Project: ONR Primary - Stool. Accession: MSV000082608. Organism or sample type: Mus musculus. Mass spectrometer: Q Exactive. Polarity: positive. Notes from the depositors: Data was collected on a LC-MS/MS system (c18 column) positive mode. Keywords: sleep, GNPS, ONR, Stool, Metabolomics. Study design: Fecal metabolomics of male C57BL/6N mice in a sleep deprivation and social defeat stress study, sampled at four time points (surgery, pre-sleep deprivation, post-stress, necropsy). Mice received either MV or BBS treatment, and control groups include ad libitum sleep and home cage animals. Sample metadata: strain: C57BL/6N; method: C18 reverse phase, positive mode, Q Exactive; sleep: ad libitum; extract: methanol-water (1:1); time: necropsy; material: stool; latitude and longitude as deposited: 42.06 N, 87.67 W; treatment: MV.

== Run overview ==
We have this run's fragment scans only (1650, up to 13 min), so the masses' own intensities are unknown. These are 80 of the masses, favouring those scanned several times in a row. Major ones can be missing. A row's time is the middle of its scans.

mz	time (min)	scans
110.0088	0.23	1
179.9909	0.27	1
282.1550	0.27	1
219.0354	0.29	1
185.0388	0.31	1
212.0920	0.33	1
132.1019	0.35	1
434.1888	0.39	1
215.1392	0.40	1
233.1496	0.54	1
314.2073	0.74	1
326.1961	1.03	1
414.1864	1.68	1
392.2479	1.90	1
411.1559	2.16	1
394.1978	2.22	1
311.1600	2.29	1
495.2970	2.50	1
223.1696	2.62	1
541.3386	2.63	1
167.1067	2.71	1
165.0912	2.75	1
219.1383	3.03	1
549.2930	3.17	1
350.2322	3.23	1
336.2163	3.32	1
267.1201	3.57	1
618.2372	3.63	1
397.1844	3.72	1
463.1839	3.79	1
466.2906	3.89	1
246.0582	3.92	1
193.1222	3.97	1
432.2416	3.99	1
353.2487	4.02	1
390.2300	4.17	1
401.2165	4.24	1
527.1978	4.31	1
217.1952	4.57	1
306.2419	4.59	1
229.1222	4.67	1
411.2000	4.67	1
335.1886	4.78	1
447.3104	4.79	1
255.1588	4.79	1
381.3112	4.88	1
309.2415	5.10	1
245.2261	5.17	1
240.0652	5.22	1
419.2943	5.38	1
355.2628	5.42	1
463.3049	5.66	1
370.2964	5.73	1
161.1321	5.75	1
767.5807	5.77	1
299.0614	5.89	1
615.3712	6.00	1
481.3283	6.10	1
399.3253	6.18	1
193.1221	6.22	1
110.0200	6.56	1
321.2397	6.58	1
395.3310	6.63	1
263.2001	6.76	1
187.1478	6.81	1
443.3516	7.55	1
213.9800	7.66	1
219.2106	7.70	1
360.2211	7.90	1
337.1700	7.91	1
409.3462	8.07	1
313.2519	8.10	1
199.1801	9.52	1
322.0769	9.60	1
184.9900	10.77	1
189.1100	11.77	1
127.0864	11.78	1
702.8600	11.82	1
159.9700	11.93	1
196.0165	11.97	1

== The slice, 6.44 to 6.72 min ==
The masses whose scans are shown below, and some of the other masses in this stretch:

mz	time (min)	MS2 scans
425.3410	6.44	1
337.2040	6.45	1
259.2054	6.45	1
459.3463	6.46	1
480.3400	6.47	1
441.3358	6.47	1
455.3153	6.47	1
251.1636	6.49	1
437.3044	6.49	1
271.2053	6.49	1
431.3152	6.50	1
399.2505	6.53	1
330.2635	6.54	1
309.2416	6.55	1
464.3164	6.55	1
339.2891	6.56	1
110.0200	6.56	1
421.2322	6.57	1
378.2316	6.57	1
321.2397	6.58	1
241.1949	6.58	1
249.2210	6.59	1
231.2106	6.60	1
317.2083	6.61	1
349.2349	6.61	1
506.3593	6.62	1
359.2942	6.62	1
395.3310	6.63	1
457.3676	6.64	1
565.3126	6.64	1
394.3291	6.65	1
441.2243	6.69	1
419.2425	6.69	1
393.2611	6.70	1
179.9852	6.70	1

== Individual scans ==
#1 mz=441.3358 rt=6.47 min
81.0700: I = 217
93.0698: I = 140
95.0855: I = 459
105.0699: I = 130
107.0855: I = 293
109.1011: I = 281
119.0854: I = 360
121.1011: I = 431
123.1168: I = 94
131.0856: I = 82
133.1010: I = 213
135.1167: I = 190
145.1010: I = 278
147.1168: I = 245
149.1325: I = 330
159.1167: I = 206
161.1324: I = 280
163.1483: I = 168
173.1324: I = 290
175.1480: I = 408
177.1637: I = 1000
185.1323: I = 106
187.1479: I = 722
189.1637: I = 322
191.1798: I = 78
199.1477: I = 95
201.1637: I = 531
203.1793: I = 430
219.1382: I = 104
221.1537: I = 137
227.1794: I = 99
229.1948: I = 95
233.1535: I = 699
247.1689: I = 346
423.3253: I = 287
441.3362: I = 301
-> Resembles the [M+H]+ spectrum of Betulonic acid (C=C(C)C1CCC2(C(=O)O)CCC3(C)C(CCC4C5(C)CCC(=O)C(C)(C)C5CCC43C)C12, m/z 455.3520); the precursor differs by -CH2. (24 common, 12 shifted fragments) Likely C29H44O3, observed as [M+H]+. Most simply one CH2 fewer (demethylated form or lower homolog), position undetermined. Treat the relationship as a lead only.
Peak formulas, by exact mass:
- 441.3362 precursor
- 423.3253 C29H43O2+
- 233.1535 C15H21O2+
- 227.1794 C17H23+
- 219.1382 C14H19O2+
- 203.1793 C15H23+
- 201.1637 C15H21+
- 199.1477 C15H19+
- 191.1798 C14H23+
- 189.1637 C14H21+
- 187.1479 C14H19+
- 185.1323 C14H17+
- 177.1637 C13H21+
- 175.1480 C13H19+
- 173.1324 C13H17+
- 163.1483 C12H19+
- 161.1324 C12H17+
- 159.1167 C12H15+
- 149.1325 C11H17+
- 147.1168 C11H15+
- 145.1010 C11H13+
- 135.1167 C10H15+
- 133.1010 C10H13+
- 131.0856 C10H11+
- 123.1168 C9H15+
- 121.1011 C9H13+
- 119.0854 C9H11+
- 109.1011 C8H13+
- 107.0855 C8H11+
- 105.0699 C8H9+
- 95.0855 C7H11+
- 93.0698 C7H9+
- 81.0700 C6H9+

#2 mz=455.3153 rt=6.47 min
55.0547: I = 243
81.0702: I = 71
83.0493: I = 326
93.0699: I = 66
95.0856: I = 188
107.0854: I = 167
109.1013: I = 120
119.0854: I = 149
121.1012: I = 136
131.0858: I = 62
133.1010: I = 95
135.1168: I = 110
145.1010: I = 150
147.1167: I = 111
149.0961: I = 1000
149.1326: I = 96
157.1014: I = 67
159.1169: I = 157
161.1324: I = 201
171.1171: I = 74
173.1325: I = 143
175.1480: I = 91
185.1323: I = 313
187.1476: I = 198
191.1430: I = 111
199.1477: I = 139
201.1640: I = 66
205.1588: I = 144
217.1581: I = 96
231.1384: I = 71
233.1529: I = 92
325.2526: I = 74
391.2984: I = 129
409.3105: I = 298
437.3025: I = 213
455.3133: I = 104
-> Ion C29H43O4+, likely [M+H]+ of C29H42O4; structure open. (p = 0.84).
Peak formulas, by exact mass:
- 455.3133 precursor
- 409.3105 C28H41O2+
- 391.2984 C28H39O+
- 325.2526 C23H33O+
- 233.1529 C15H21O2+
- 231.1384 C15H19O2+
- 217.1581 C15H21O+
- 205.1588 C14H21O+
- 201.1640 C15H21+
- 199.1477 C15H19+
- 191.1430 C13H19O+
- 187.1476 C14H19+
- 185.1323 C14H17+
- 175.1480 C13H19+
- 173.1325 C13H17+
- 171.1171 C13H15+
- 161.1324 C12H17+
- 159.1169 C12H15+
- 157.1014 C12H13+
- 149.1326 C11H17+
- 149.0961 C10H13O+
- 147.1167 C11H15+
- 145.1010 C11H13+
- 135.1168 C10H15+
- 133.1010 C10H13+
- 131.0858 C10H11+
- 121.1012 C9H13+
- 119.0854 C9H11+
- 109.1013 C8H13+
- 107.0854 C8H11+
- 95.0856 C7H11+
- 93.0699 C7H9+
- 83.0493 C5H7O+
- 81.0702 C6H9+
- 55.0547 C4H7+

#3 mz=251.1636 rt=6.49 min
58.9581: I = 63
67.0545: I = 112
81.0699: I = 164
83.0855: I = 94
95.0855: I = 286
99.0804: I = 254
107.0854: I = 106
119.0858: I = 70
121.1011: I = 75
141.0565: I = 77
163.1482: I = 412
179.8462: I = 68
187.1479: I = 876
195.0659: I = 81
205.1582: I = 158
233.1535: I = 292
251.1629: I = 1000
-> Ion C15H23O3+, likely [M+H]+ of C15H22O3; structure open. (p = 0.91).
Peak formulas, by exact mass:
- 251.1629 precursor
- 233.1535 C15H21O2+
- 205.1582 C14H21O+
- 187.1479 C14H19+
- 163.1482 C12H19+
- 121.1011 C9H13+
- 119.0858 C9H11+
- 107.0854 C8H11+
- 99.0804 C6H11O+
- 95.0855 C7H11+
- 83.0855 C6H11+
- 81.0699 C6H9+
- 67.0545 C5H7+

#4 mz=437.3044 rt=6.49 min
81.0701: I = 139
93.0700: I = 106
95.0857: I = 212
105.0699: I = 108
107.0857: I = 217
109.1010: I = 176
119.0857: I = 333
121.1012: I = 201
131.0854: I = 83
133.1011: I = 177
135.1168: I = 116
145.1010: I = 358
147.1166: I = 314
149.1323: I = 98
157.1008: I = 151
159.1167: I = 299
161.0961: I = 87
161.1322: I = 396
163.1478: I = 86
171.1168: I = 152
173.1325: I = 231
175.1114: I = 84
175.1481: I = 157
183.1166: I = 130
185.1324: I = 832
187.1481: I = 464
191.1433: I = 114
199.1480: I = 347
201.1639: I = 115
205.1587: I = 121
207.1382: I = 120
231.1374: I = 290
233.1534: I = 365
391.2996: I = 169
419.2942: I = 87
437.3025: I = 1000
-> Elutes with scan 2, and the two masses fit one molecule, C29H42O4, as [M+H]+ there and [M+H-H2O]+ here. So this ion is probably C29H41O3+.
Peak formulas, by exact mass:
- 437.3025 precursor
- 419.2942 C29H39O2+
- 391.2996 C28H39O+
- 233.1534 C15H21O2+
- 231.1374 C15H19O2+
- 207.1382 C13H19O2+
- 205.1587 C14H21O+
- 201.1639 C15H21+
- 199.1480 C15H19+
- 191.1433 C13H19O+
- 187.1481 C14H19+
- 185.1324 C14H17+
- 183.1166 C14H15+
- 175.1481 C13H19+
- 175.1114 C12H15O+
- 173.1325 C13H17+
- 171.1168 C13H15+
- 163.1478 C12H19+
- 161.1322 C12H17+
- 161.0961 C11H13O+
- 159.1167 C12H15+
- 157.1008 C12H13+
- 149.1323 C11H17+
- 147.1166 C11H15+
- 145.1010 C11H13+
- 135.1168 C10H15+
- 133.1011 C10H13+
- 131.0854 C10H11+
- 121.1012 C9H13+
- 119.0857 C9H11+
- 109.1010 C8H13+
- 107.0857 C8H11+
- 105.0699 C8H9+
- 95.0857 C7H11+
- 93.0700 C7H9+
- 81.0701 C6H9+

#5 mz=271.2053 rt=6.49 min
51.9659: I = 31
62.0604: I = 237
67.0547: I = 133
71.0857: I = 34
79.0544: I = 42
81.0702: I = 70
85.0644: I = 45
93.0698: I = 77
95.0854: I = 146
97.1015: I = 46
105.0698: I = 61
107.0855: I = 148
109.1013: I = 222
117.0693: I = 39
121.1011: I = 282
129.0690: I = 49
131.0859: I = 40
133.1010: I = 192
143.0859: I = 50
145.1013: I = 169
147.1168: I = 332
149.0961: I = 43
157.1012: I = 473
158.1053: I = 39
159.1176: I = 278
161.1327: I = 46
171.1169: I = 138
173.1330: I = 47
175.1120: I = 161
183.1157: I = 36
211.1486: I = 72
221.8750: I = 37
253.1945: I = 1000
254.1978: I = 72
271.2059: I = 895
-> The ion is C19H27O+. (p = 1.00). Likely class: Steroids and steroid derivatives.
Peak formulas, by exact mass:
- 271.2059 precursor
- 253.1945 C19H25+
- 211.1486 C16H19+
- 175.1120 C12H15O+
- 173.1330 C13H17+
- 171.1169 C13H15+
- 161.1327 C12H17+
- 159.1176 C12H15+
- 157.1012 C12H13+
- 149.0961 C10H13O+
- 147.1168 C11H15+
- 145.1013 C11H13+
- 143.0859 C11H11+
- 133.1010 C10H13+
- 131.0859 C10H11+
- 129.0690 C10H9+
- 121.1011 C9H13+
- 109.1013 C8H13+
- 107.0855 C8H11+
- 105.0698 C8H9+
- 97.1015 C7H13+
- 95.0854 C7H11+
- 93.0698 C7H9+
- 85.0644 C5H9O+
- 81.0702 C6H9+
- 79.0544 C6H7+
- 67.0547 C5H7+

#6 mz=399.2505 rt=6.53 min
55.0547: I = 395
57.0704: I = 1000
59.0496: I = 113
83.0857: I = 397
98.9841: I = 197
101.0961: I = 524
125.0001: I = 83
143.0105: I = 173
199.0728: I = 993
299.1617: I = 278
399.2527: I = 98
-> Tri(butoxyethyl)phosphate, CCCCOCCOP(=O)(OCCOCCCC)OCCOCCCC; C18H39O7P, [M+H]+. No standard was run. (p = 0.97). Likely class: Organic phosphoric acids and derivatives.
Peak formulas, by exact mass:
- 399.2527 precursor
- 299.1617 C12H28O6P+ (piece *OP(=O)(OCCOCCCC)OCCOCCCC)
- 199.0728 C6H16O5P+
- 143.0105 C2H8O5P+
- 125.0001 C2H6O4P+
- 101.0961 C6H13O+ (piece *CCOCCCC)
- 98.9841 H4O4P+
- 83.0857 C6H11+
- 59.0496 C3H7O+
- 57.0704 C4H9+ (piece *CCCC)
- 55.0547 C4H7+
Possible structures for C18H39O7P [M+H]+ (probability):
- Tri(butoxyethyl)phosphate, CCCCOCCOP(=O)(OCCOCCCC)OCCOCCCC (97%)
- none of these (3%)

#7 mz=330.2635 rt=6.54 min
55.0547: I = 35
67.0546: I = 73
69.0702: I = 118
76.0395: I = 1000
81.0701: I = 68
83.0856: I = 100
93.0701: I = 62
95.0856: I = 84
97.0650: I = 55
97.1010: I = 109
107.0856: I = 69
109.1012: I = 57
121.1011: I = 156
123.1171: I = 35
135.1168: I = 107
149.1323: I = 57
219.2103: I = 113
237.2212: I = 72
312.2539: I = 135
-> [M+H]+ of 3-hydroxyhexadecanoyl glycine (C18H35NO4); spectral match. CCCCCCCCCCCCCC(O)CC(=O)NCC(=O)O Chain isomers are possible. Class: Organic acids and derivatives / Carboxylic acids and derivatives.
Peak formulas, by exact mass:
- 312.2539 C18H34NO3+
- 237.2212 C16H29O+
- 219.2103 C16H27+
- 149.1323 C11H17+
- 135.1168 C10H15+
- 123.1171 C9H15+
- 121.1011 C9H13+
- 109.1012 C8H13+
- 107.0856 C8H11+
- 97.1010 C7H13+
- 97.0650 C6H9O+
- 95.0856 C7H11+
- 93.0701 C7H9+
- 83.0856 C6H11+
- 81.0701 C6H9+
- 76.0395 C2H6NO2+
- 69.0702 C5H9+
- 67.0546 C5H7+
- 55.0547 C4H7+

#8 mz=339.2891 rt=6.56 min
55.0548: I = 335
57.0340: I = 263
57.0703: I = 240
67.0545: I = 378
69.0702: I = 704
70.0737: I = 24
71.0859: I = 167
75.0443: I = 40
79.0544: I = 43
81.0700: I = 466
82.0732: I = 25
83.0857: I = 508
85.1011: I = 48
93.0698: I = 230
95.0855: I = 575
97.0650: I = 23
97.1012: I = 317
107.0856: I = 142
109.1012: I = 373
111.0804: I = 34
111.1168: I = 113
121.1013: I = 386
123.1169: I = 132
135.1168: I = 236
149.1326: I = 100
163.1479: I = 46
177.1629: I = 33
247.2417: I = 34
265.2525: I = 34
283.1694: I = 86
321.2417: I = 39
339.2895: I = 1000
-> Ion C21H39O3+, likely [M+H-H2O]+ of C21H40O4; structure open. (p = 0.98). Likely class: Glycerolipids.
Peak formulas, by exact mass:
- 339.2895 precursor
- 265.2525 C18H33O+
- 247.2417 C18H31+
- 177.1629 C13H21+
- 163.1479 C12H19+
- 149.1326 C11H17+
- 135.1168 C10H15+
- 123.1169 C9H15+
- 121.1013 C9H13+
- 111.1168 C8H15+
- 111.0804 C7H11O+
- 109.1012 C8H13+
- 107.0856 C8H11+
- 97.1012 C7H13+
- 95.0855 C7H11+
- 93.0698 C7H9+
- 85.1011 C6H13+
- 83.0857 C6H11+
- 81.0700 C6H9+
- 79.0544 C6H7+
- 75.0443 C3H7O2+
- 71.0859 C5H11+
- 69.0702 C5H9+
- 67.0545 C5H7+
- 57.0703 C4H9+
- 57.0340 C3H5O+
- 55.0548 C4H7+

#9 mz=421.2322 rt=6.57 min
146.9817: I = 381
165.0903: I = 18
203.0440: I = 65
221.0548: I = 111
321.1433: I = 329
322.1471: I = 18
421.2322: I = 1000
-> Elutes with scan 6, and together they fit one molecule, C18H39O7P, as [M+H]+ there and [M+Na]+ here. The ion is then C18H39NaO7P+.
Peak formulas, by exact mass:
- 421.2322 precursor
- 321.1433 C12H27NaO6P+
- 221.0548 C6H15NaO5P+
- 203.0440 C6H13NaO4P+
- 165.0903 C10H13O2+
- 146.9817 C2H5NaO4P+
Possible structures for C18H39O7P [M+Na]+ (probability):
- Tri(butoxyethyl)phosphate, CCCCOCCOP(=O)(OCCOCCCC)OCCOCCCC (17%)
- none of these (83%)

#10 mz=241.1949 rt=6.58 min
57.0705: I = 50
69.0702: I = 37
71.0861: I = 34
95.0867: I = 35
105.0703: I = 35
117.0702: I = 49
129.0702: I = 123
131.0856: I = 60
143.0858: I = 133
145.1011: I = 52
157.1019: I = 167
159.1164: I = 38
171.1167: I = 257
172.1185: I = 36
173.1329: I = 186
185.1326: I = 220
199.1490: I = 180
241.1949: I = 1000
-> The ion is C18H25+. (p = 0.99).
Peak formulas, by exact mass:
- 241.1949 precursor
- 199.1490 C15H19+
- 185.1326 C14H17+
- 173.1329 C13H17+
- 171.1167 C13H15+
- 159.1164 C12H15+
- 157.1019 C12H13+
- 145.1011 C11H13+
- 143.0858 C11H11+
- 131.0856 C10H11+
- 129.0702 C10H9+
- 117.0702 C9H9+
- 105.0703 C8H9+
- 71.0861 C5H11+
- 69.0702 C5H9+
- 57.0705 C4H9+

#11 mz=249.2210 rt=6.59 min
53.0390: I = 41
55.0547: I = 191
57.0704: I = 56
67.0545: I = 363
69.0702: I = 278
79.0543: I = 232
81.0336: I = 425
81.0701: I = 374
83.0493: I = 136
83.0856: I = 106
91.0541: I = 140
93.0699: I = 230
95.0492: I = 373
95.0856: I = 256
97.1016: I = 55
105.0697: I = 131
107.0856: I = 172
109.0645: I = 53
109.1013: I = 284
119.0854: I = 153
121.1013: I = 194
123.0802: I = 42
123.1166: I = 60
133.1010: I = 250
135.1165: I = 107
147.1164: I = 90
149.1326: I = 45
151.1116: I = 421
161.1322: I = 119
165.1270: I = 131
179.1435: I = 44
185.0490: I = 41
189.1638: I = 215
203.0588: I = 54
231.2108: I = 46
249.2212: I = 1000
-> The ion is C17H29O+. (p = 0.98).
Peak formulas, by exact mass:
- 249.2212 precursor
- 231.2108 C17H27+
- 189.1638 C14H21+
- 179.1435 C12H19O+
- 165.1270 C11H17O+
- 161.1322 C12H17+
- 151.1116 C10H15O+
- 149.1326 C11H17+
- 147.1164 C11H15+
- 135.1165 C10H15+
- 133.1010 C10H13+
- 123.1166 C9H15+
- 123.0802 C8H11O+
- 121.1013 C9H13+
- 119.0854 C9H11+
- 109.1013 C8H13+
- 109.0645 C7H9O+
- 107.0856 C8H11+
- 105.0697 C8H9+
- 97.1016 C7H13+
- 95.0856 C7H11+
- 95.0492 C6H7O+
- 93.0699 C7H9+
- 91.0541 C7H7+
- 83.0856 C6H11+
- 83.0493 C5H7O+
- 81.0701 C6H9+
- 81.0336 C5H5O+
- 79.0543 C6H7+
- 69.0702 C5H9+
- 67.0545 C5H7+
- 57.0704 C4H9+
- 55.0547 C4H7+
- 53.0390 C4H5+

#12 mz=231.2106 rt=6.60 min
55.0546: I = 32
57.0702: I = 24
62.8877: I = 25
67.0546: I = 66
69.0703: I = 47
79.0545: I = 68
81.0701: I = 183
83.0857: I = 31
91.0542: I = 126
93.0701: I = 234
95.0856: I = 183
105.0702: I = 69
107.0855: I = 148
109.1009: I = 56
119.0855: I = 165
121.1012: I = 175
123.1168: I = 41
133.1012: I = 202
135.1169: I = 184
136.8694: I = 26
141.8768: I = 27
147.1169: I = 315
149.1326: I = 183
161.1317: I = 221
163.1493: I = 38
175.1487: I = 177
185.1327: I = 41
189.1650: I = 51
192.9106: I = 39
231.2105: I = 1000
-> The ion is C17H27+. (p = 1.00).
Peak formulas, by exact mass:
- 231.2105 precursor
- 175.1487 C13H19+
- 161.1317 C12H17+
- 149.1326 C11H17+
- 147.1169 C11H15+
- 135.1169 C10H15+
- 133.1012 C10H13+
- 123.1168 C9H15+
- 121.1012 C9H13+
- 119.0855 C9H11+
- 109.1009 C8H13+
- 107.0855 C8H11+
- 105.0702 C8H9+
- 95.0856 C7H11+
- 93.0701 C7H9+
- 91.0542 C7H7+
- 83.0857 C6H11+
- 81.0701 C6H9+
- 79.0545 C6H7+
- 69.0703 C5H9+
- 67.0546 C5H7+
- 57.0702 C4H9+
- 55.0546 C4H7+

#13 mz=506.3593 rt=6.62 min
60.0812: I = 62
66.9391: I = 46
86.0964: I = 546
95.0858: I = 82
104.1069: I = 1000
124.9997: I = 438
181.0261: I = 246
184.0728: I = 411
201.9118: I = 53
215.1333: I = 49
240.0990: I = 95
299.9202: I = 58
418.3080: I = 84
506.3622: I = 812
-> Ion C26H53NO6P+, likely [M+H]+ of C26H52NO6P; structure open. (p = 0.93). Likely class: Glycerophospholipids.
Peak formulas, by exact mass:
- 506.3622 precursor
- 418.3080 C22H45NO4P+
- 240.0990 C8H19NO5P+
- 184.0728 C5H15NO4P+
- 181.0261 C5H10O5P+
- 124.9997 C2H6O4P+
- 104.1069 C5H14NO+
- 95.0858 C7H11+
- 86.0964 C5H12N+
- 60.0812 C3H10N+

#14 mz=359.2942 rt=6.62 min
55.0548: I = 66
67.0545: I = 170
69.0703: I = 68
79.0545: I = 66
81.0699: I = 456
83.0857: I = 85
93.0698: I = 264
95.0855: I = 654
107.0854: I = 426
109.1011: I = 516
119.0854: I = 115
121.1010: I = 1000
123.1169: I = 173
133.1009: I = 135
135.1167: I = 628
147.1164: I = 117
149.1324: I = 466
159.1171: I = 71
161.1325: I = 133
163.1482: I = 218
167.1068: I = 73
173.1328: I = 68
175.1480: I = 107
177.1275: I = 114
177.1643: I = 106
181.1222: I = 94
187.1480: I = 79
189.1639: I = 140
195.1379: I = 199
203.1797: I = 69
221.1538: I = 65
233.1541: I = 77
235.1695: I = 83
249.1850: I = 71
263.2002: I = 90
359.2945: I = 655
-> Lithocholic acid, C24H40O3, [M+H-H2O]+, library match (level 2). SMILES C1CC2(C)C(C(C)CCC(=O)O)CCC2C2CCC3CC(O)CCC3(C)C12. (Steroids and steroid derivatives).
Peak formulas, by exact mass:
- 359.2945 precursor
- 263.2002 C17H27O2+
- 249.1850 C16H25O2+
- 235.1695 C15H23O2+
- 221.1538 C14H21O2+
- 203.1797 C15H23+
- 195.1379 C12H19O2+
- 189.1639 C14H21+
- 181.1222 C11H17O2+
- 177.1643 C13H21+
- 177.1275 C12H17O+
- 175.1480 C13H19+
- 167.1068 C10H15O2+
- 163.1482 C12H19+
- 161.1325 C12H17+
- 159.1171 C12H15+
- 149.1324 C11H17+
- 147.1164 C11H15+
- 135.1167 C10H15+
- 133.1009 C10H13+
- 123.1169 C9H15+
- 121.1010 C9H13+
- 119.0854 C9H11+
- 109.1011 C8H13+
- 107.0854 C8H11+
- 95.0855 C7H11+
- 93.0698 C7H9+
- 83.0857 C6H11+
- 81.0699 C6H9+
- 79.0545 C6H7+
- 69.0703 C5H9+
- 67.0545 C5H7+
- 55.0548 C4H7+

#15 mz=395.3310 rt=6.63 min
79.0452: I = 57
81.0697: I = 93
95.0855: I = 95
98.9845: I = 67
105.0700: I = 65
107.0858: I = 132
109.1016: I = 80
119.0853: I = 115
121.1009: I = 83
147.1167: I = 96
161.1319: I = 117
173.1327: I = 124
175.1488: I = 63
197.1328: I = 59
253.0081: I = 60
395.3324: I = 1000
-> Tentative composition C28H43O+. (p = 0.81).
Peak formulas, by exact mass:
- 395.3324 precursor
- 197.1328 C15H17+
- 175.1488 C13H19+
- 173.1327 C13H17+
- 161.1319 C12H17+
- 147.1167 C11H15+
- 121.1009 C9H13+
- 119.0853 C9H11+
- 109.1016 C8H13+
- 107.0858 C8H11+
- 105.0700 C8H9+
- 95.0855 C7H11+
- 81.0697 C6H9+

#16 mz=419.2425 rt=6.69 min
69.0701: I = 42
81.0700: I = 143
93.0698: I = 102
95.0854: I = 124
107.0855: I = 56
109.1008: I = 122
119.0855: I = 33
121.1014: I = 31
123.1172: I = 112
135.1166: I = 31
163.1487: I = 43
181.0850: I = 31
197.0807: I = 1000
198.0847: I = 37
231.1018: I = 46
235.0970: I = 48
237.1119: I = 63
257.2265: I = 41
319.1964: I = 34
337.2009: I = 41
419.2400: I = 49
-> The ion is C24H35O6+. (p = 1.00). Likely class: Prenol lipids.
Peak formulas, by exact mass:
- 419.2400 precursor
- 337.2009 C19H29O5+
- 257.2265 C19H29+
- 237.1119 C13H17O4+
- 235.0970 C13H15O4+
- 231.1018 C14H15O3+
- 197.0807 C10H13O4+
- 163.1487 C12H19+
- 123.1172 C9H15+
- 109.1008 C8H13+
- 107.0855 C8H11+
- 95.0854 C7H11+
- 93.0698 C7H9+
- 81.0700 C6H9+
- 69.0701 C5H9+

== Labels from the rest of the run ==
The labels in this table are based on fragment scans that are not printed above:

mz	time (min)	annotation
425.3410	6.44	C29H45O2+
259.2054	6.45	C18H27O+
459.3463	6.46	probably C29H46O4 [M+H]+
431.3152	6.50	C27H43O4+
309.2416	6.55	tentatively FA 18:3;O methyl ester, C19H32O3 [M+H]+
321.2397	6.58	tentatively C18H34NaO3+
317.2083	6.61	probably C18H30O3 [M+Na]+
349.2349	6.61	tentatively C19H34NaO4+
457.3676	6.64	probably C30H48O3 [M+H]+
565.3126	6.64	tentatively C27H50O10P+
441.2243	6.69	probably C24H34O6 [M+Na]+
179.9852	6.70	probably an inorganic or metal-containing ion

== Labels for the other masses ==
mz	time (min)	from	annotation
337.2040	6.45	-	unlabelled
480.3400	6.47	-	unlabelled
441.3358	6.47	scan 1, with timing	probably [M+H-H2O]+ of the molecule that gives 459.3463 (C29H46O4)
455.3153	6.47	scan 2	probably C29H42O4 [M+H]+
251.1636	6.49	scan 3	probably C15H22O3 [M+H]+
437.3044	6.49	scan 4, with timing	probably [M+H-H2O]+ of the molecule that gives 455.3153 (C29H42O4)
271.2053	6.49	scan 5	C19H27O+
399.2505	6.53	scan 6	Tri(butoxyethyl)phosphate, C18H39O7P [M+H]+, usually a lab contaminant
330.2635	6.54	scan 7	putatively 3-hydroxyhexadecanoyl glycine or an isomer, C18H35NO4 [M+H]+
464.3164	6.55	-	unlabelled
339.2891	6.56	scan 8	probably C21H40O4 [M+H-H2O]+
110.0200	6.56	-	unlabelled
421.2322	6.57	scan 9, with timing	probably [M+Na]+ of the molecule that gives 399.2505 (Tri(butoxyethyl)phosphate), usually a lab contaminant
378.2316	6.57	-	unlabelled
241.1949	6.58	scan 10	C18H25+
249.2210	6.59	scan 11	C17H29O+
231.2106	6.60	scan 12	C17H27+
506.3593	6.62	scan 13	probably C26H52NO6P [M+H]+
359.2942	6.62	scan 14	putatively Lithocholic acid, C24H40O3 [M+H-H2O]+
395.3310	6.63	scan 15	tentatively C28H43O+
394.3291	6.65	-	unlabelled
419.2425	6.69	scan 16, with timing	probably [M+H]+ of the molecule that gives 441.2243 (C24H34O6)
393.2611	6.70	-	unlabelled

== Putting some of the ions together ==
- At 6.46 min, 2 masses probably come from one molecule, C29H46O4: 459.3463 [M+H]+ and 441.3358 [M+H-H2O]+.
- At 6.47 min, 2 masses probably come from one molecule, C29H42O4: 455.3153 [M+H]+ and 437.3044 [M+H-H2O]+.
- At 6.53 min, 2 masses probably come from one molecule, Tri(butoxyethyl)phosphate (C18H39O7P), usually a lab contaminant: 399.2505 [M+H]+ and 421.2322 [M+Na]+.
- At 6.69 min, 2 masses probably come from one molecule, C24H34O6: 441.2243 [M+Na]+ and 419.2425 [M+H]+.